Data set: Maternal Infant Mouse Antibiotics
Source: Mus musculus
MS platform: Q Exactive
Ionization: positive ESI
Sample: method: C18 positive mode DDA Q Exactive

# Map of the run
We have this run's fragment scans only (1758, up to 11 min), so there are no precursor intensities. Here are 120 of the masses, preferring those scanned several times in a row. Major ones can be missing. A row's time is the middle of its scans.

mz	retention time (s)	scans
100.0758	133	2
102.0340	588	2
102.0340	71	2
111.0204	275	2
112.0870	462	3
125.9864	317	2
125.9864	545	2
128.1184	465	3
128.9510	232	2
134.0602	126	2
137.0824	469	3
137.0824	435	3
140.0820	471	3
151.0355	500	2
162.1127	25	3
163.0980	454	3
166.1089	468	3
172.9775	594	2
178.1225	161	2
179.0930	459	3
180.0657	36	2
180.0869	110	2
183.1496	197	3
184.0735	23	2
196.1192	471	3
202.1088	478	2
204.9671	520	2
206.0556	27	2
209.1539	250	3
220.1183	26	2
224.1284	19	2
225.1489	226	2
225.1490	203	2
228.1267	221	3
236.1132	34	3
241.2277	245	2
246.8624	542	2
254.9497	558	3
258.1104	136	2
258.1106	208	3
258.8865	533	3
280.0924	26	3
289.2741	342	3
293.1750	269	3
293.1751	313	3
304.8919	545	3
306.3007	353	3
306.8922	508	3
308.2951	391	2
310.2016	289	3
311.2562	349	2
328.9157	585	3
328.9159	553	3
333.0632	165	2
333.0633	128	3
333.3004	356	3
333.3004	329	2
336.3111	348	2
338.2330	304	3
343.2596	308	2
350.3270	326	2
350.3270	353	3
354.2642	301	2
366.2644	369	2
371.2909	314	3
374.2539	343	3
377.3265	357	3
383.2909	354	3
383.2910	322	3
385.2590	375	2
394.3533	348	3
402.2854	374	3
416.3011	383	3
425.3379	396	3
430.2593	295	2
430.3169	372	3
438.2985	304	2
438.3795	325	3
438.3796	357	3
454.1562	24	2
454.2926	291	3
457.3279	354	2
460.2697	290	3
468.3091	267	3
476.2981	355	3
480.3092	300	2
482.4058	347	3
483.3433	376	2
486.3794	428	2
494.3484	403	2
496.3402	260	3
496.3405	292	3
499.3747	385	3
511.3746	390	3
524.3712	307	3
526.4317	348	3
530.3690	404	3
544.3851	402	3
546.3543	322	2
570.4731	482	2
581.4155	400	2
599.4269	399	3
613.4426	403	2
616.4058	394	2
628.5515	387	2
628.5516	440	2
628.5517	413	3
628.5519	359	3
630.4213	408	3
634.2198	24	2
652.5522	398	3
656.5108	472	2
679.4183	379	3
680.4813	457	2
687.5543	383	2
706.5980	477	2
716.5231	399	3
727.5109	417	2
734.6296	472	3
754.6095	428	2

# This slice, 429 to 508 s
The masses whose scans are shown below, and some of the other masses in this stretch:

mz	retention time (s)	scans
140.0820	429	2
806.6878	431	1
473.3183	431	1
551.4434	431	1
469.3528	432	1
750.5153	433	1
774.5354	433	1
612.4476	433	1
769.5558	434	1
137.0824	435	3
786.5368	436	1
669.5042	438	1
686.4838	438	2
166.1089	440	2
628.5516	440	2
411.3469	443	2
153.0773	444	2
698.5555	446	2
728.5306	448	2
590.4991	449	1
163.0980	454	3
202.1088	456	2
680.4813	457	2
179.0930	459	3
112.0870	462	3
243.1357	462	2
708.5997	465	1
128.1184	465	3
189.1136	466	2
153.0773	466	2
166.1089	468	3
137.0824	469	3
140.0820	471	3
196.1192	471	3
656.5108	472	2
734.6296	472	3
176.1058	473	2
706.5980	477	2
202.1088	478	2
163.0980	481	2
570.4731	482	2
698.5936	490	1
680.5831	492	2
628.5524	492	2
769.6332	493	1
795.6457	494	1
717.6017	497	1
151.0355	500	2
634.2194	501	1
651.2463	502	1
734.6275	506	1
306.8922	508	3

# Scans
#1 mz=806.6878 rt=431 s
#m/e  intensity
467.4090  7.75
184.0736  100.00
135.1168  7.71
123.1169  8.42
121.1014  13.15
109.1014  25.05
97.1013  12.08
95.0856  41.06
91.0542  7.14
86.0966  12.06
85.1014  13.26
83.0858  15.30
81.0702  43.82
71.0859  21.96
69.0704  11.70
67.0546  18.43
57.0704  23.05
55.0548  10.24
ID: Low-mass fragments fit 135.1168 C10H15+, 123.1169 C9H15+, 121.1014 C9H13+, 109.1014 C8H13+, 97.1013 C7H13+, 95.0856 C7H11+, 91.0542 C7H7+, 86.0966 C5H12N+, 85.1014 C6H13+, 83.0858 C6H11+, 81.0702 C6H9+, 71.0859 C5H11+, 69.0704 C5H9+, 67.0546 C5H7+, 57.0704 C4H9+, 55.0548 C4H7+.

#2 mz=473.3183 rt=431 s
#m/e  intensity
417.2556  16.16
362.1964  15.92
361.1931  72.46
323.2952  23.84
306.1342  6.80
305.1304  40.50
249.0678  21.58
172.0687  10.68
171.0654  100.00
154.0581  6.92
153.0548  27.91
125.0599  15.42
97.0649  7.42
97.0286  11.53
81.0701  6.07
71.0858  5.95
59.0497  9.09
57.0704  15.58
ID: Ion formula probably C29H46O3P+.

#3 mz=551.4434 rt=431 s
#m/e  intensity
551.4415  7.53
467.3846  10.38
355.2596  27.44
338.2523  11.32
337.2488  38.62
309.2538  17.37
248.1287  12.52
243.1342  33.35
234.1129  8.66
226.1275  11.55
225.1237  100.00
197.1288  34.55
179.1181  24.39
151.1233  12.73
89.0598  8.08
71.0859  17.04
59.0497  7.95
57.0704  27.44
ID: Ion formula probably C32H59N2O5+.
Annotated peaks:
- 551.4415 = precursor
- 467.3846 = C27H51N2O4+ (loss of C5H8O)
- 355.2596 = C19H35N2O4+
- 337.2488 = C19H33N2O3+
- 309.2538 = C18H33N2O2+
- 248.1287 = C14H18NO3+
- 243.1342 = C11H19N2O4+
- 234.1129 = C13H16NO3+
- 225.1237 = C11H17N2O3+
- 197.1288 = C10H17N2O2+
- 179.1181 = C10H15N2O+
- 151.1233 = C9H15N2+
- 71.0859 = C5H11+
- 59.0497 = C3H7O+
- 57.0704 = C4H9+

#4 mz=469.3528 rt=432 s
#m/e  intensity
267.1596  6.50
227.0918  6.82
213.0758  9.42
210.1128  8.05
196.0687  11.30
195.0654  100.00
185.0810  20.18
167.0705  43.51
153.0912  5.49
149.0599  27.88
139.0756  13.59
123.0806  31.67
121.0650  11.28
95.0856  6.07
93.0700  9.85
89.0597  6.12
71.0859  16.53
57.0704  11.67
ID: Ion C27H49O6+, likely [M+H]+ of C27H48O6; structure open.
Annotated peaks:
- 267.1596 = C15H23O4+
- 227.0918 = C11H15O5+
- 213.0758 = C10H13O5+
- 195.0654 = C10H11O4+
- 185.0810 = C9H13O4+
- 167.0705 = C9H11O3+
- 153.0912 = C9H13O2+
- 149.0599 = C9H9O2+
- 139.0756 = C8H11O2+
- 123.0806 = C8H11O+
- 121.0650 = C8H9O+
- 95.0856 = C7H11+
- 93.0700 = C7H9+
- 71.0859 = C5H11+
- 57.0704 = C4H9+

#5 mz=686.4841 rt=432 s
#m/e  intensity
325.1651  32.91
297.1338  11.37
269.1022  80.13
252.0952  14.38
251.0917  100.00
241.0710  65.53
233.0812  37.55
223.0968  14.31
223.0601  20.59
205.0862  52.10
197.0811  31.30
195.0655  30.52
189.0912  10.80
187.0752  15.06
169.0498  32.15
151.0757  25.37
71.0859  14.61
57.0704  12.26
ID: Ion formula probably C37H68NO10+.
Annotated peaks:
- 325.1651 = C17H25O6+
- 297.1338 = C15H21O6+
- 269.1022 = C13H17O6+
- 251.0917 = C13H15O5+
- 241.0710 = C11H13O6+
- 233.0812 = C13H13O4+
- 223.0968 = C12H15O4+
- 223.0601 = C11H11O5+
- 205.0862 = C12H13O3+
- 197.0811 = C10H13O4+
- 195.0655 = C10H11O4+
- 189.0912 = C12H13O2+
- 187.0752 = C12H11O2+
- 169.0498 = C8H9O4+
- 151.0757 = C9H11O2+
- 71.0859 = C5H11+
- 57.0704 = C4H9+

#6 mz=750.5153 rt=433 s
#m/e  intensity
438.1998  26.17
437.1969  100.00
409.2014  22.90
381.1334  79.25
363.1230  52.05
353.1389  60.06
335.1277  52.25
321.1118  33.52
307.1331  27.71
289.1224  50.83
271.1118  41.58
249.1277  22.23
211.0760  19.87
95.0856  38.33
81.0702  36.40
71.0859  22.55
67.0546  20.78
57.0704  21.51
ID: Low-mass fragments fit 95.0856 C7H11+, 81.0702 C6H9+, 71.0859 C5H11+, 67.0546 C5H7+, 57.0704 C4H9+.

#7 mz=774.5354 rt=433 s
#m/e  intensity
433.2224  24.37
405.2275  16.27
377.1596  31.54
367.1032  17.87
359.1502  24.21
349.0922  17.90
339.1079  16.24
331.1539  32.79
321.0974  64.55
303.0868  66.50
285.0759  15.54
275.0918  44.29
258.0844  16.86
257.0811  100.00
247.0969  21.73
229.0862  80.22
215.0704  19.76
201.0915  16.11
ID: Not annotated.

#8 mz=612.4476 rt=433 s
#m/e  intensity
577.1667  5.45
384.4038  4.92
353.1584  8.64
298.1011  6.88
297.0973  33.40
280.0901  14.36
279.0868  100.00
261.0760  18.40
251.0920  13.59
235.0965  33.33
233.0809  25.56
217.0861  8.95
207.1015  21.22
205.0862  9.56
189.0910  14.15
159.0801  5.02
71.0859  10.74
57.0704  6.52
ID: Ion formula probably C34H62NO8+.
Annotated peaks:
- 297.0973 = C14H17O7+
- 279.0868 = C14H15O6+
- 261.0760 = C14H13O5+
- 251.0920 = C13H15O5+
- 235.0965 = C13H15O4+
- 233.0809 = C13H13O4+
- 217.0861 = C13H13O3+
- 207.1015 = C12H15O3+
- 205.0862 = C12H13O3+
- 189.0910 = C12H13O2+
- 159.0801 = C11H11O+
- 71.0859 = C5H11+
- 57.0704 = C4H9+

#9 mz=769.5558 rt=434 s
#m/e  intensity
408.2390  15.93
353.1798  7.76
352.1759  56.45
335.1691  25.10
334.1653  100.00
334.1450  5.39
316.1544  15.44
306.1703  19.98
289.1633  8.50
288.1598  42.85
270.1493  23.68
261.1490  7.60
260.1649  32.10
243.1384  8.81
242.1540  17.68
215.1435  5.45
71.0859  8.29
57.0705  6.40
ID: Low-mass fragments fit 71.0859 C5H11+, 57.0705 C4H9+.

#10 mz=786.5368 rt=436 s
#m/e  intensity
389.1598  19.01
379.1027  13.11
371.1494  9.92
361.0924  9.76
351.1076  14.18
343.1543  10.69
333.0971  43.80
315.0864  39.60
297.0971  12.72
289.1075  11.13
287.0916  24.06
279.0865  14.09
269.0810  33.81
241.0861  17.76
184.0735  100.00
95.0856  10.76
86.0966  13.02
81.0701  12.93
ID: Low-mass fragments fit 95.0856 C7H11+, 86.0966 C5H12N+, 81.0701 C6H9+.

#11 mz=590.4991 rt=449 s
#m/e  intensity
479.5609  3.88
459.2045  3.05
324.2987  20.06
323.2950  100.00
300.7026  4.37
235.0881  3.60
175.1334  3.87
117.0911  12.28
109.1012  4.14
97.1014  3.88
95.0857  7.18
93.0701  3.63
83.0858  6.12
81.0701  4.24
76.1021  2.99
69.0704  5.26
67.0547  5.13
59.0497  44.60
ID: Ion C33H68NO7+, likely [M+NH4]+ of C33H64O7; structure open. Likely class: Fatty Acyls.
Annotated peaks:
- 323.2950 = C21H39O2+
- 117.0911 = C6H13O2+
- 109.1012 = C8H13+
- 95.0857 = C7H11+
- 83.0858 = C6H11+
- 81.0701 = C6H9+
- 69.0704 = C5H9+
- 67.0547 = C5H7+
- 59.0497 = C3H7O+

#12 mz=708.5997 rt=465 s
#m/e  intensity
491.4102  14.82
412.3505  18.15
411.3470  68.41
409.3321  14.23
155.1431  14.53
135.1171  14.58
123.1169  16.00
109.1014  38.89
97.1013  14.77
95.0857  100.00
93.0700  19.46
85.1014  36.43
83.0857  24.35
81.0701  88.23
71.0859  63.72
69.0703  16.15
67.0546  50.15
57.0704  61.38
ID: Low-mass fragments fit 155.1431 C10H19O+, 135.1171 C10H15+, 123.1169 C9H15+, 109.1014 C8H13+, 97.1013 C7H13+, 95.0857 C7H11+, 93.0700 C7H9+, 85.1014 C6H13+, 83.0857 C6H11+, 81.0701 C6H9+, 71.0859 C5H11+, 69.0703 C5H9+, 67.0546 C5H7+, 57.0704 C4H9+.

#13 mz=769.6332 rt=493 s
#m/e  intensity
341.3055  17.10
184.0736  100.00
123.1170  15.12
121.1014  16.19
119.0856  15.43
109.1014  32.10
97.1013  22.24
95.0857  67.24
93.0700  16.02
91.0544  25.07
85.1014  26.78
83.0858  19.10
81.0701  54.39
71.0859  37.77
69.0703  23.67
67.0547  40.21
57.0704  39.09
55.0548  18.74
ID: Low-mass fragments fit 123.1170 C9H15+, 121.1014 C9H13+, 119.0856 C9H11+, 109.1014 C8H13+, 97.1013 C7H13+, 95.0857 C7H11+, 93.0700 C7H9+, 91.0544 C7H7+, 85.1014 C6H13+, 83.0858 C6H11+, 81.0701 C6H9+, 71.0859 C5H11+, 69.0703 C5H9+, 67.0547 C5H7+, 57.0704 C4H9+, 55.0548 C4H7+. Often a marker: 91.0544 (benzyl or tropylium); isomers are possible.

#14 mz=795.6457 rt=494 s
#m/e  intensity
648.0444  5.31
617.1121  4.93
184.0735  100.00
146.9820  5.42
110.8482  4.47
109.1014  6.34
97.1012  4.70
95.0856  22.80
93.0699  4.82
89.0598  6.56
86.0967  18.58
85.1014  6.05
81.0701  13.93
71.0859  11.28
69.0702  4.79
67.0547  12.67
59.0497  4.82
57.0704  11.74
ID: Low-mass fragments fit 109.1014 C8H13+, 95.0856 C7H11+, 89.0598 C4H9O2+, 86.0967 C5H12N+, 85.1014 C6H13+, 81.0701 C6H9+, 71.0859 C5H11+, 67.0547 C5H7+, 57.0704 C4H9+.

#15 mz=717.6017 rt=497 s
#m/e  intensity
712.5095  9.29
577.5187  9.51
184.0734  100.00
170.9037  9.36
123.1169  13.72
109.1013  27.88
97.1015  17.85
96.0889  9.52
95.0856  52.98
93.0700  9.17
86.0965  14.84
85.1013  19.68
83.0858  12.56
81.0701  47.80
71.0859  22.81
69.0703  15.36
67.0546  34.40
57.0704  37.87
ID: Low-mass fragments fit 123.1169 C9H15+, 109.1013 C8H13+, 97.1015 C7H13+, 95.0856 C7H11+, 93.0700 C7H9+, 86.0965 C5H12N+, 85.1013 C6H13+, 83.0858 C6H11+, 81.0701 C6H9+, 71.0859 C5H11+, 69.0703 C5H9+, 67.0546 C5H7+, 57.0704 C4H9+.

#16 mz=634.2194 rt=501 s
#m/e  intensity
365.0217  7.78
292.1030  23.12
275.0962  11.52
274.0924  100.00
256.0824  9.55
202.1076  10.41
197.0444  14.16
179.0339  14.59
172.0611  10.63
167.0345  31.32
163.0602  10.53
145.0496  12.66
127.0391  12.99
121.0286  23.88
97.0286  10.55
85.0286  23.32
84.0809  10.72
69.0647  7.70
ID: [M+H]+ of C23H39NO19: Glycan 3'-Sialyllactose, CC(=O)NC1C(O)CC(OC2C(O)C(CO)OC(OC3C(CO)OC(O)C(O)C3O)C2O)(C(=O)O)OC1C(O)C(O)CO, or an isomer much like it.
Annotated peaks:
- 292.1030 = C11H18NO8+
- 274.0924 = C11H16NO7+
- 256.0824 = C11H14NO6+
- 202.1076 = C9H16NO4+
- 197.0444 = C9H9O5+
- 179.0339 = C9H7O4+
- 172.0611 = C7H10NO4+
- 167.0345 = C8H7O4+
- 163.0602 = C6H11O5+
- 145.0496 = C6H9O4+
- 127.0391 = C6H7O3+
- 121.0286 = C7H5O2+
- 97.0286 = C5H5O2+
- 85.0286 = C4H5O2+
- 84.0809 = C5H10N+
Ranked candidates for C23H39NO19 [M+H]+:
- 14% Glycan 3'-Sialyllactose, CC(=O)NC1C(O)CC(OC2C(O)C(CO)OC(OC3C(CO)OC(O)C(O)C3O)C2O)(C(=O)O)OC1C(O)C(O)CO
- 7% 3'-Sialyllactose, CC(=O)NC1C(O)CC(OC2C(O)C(CO)OC(OC(C(O)CO)C(O)C(O)C=O)C2O)(C(=O)O)OC1C(O)C(O)CO
- 6% Glycan 6'-Sialyllactose, CC(=O)NC1C(O)CC(OCC2OC(OC3C(CO)OC(O)C(O)C3O)C(O)C(O)C2O)(C(=O)O)OC1C(O)C(O)CO
- 3% CC(=O)NC1C(O)CC(OC2C(O)C(CO)OC(OC3C(O)C(O)OC(CO)C3O)C2O)(C(=O)O)OC1C(O)C(O)CO
- 3% CC(=O)NC1C(O)CC(OCC2OC(OC(C(O)CO)C(O)C(O)C=O)C(O)C(O)C2O)(C(=O)O)OC1C(O)C(O)CO
- 67% other

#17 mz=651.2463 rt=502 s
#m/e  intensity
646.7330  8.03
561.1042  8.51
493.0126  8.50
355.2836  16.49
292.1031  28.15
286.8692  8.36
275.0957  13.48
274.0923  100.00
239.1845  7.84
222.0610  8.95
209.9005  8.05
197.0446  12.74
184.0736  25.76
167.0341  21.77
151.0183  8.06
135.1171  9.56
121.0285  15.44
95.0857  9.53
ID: Comes out with scan 16, and the two masses fit one molecule, C23H39NO19, as [M+H]+ there and [M+NH4]+ here. Likely Glycan 3'-Sialyllactose, CC(=O)NC1C(O)CC(OC2C(O)C(CO)OC(OC3C(CO)OC(O)C(O)C3O)C2O)(C(=O)O)OC1C(O)C(O)CO or a close isomer (C23H39NO19, [M+NH4]+). Likely class: Organooxygen compounds.
Annotated peaks:
- 292.1031 = C11H18NO8+
- 274.0923 = C11H16NO7+
- 222.0610 = C7H12NO7+
- 197.0446 = C9H9O5+
- 167.0341 = C8H7O4+
- 135.1171 = C10H15+
- 121.0285 = C7H5O2+
- 95.0857 = C7H11+

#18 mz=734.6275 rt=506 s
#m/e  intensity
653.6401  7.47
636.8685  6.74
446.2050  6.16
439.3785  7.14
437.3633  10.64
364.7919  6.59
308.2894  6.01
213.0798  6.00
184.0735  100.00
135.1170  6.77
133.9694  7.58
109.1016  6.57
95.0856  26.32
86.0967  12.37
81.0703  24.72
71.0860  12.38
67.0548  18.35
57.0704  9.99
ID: Low-mass fragments fit 135.1170 C10H15+, 109.1016 C8H13+, 95.0856 C7H11+, 86.0967 C5H12N+, 81.0703 C6H9+, 71.0860 C5H11+, 67.0548 C5H7+, 57.0704 C4H9+.

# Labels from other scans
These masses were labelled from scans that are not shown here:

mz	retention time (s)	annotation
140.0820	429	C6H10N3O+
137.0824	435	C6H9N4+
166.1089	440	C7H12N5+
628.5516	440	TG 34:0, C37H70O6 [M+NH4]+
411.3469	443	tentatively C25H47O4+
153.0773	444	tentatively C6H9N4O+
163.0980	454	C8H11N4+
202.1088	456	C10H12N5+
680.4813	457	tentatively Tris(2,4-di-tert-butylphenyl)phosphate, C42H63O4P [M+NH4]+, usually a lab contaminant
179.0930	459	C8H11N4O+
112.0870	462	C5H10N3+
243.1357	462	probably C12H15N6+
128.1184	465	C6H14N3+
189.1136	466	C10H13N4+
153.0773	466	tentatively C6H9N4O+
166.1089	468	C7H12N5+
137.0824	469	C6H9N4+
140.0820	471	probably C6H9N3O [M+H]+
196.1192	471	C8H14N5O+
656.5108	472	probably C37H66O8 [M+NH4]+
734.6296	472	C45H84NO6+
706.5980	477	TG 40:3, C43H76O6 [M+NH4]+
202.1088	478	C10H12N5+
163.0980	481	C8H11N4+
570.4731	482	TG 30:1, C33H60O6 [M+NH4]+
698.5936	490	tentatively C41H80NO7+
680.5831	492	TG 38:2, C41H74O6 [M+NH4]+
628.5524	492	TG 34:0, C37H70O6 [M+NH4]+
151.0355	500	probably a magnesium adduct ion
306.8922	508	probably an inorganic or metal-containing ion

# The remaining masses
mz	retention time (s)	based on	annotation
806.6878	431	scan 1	unknown
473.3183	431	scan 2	tentatively C29H46O3P+
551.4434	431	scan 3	tentatively C32H59N2O5+
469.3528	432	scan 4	probably C27H48O6 [M+H]+
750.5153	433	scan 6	unknown
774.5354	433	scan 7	unknown
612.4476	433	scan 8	tentatively C34H62NO8+
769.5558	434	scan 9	unknown
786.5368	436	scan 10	unknown
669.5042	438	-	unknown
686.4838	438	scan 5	tentatively C37H68NO10+
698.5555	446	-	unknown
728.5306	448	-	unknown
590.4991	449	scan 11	probably C33H64O7 [M+NH4]+
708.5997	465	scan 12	unknown
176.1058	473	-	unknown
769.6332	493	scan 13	unknown
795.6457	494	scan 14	unknown
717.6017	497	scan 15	unknown
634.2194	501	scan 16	Glycan 3'-Sialyllactose or an isomer, C23H39NO19 [M+H]+
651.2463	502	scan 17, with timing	probably [M+NH4]+ of the molecule that gives 634.2194 (Glycan 3'-Sialyllactose or an isomer)
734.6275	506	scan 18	unknown

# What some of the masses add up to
- At 501 s, 2 masses probably come from one molecule, Glycan 3'-Sialyllactose or an isomer (C23H39NO19): 634.2194 [M+H]+ and 651.2463 [M+NH4]+.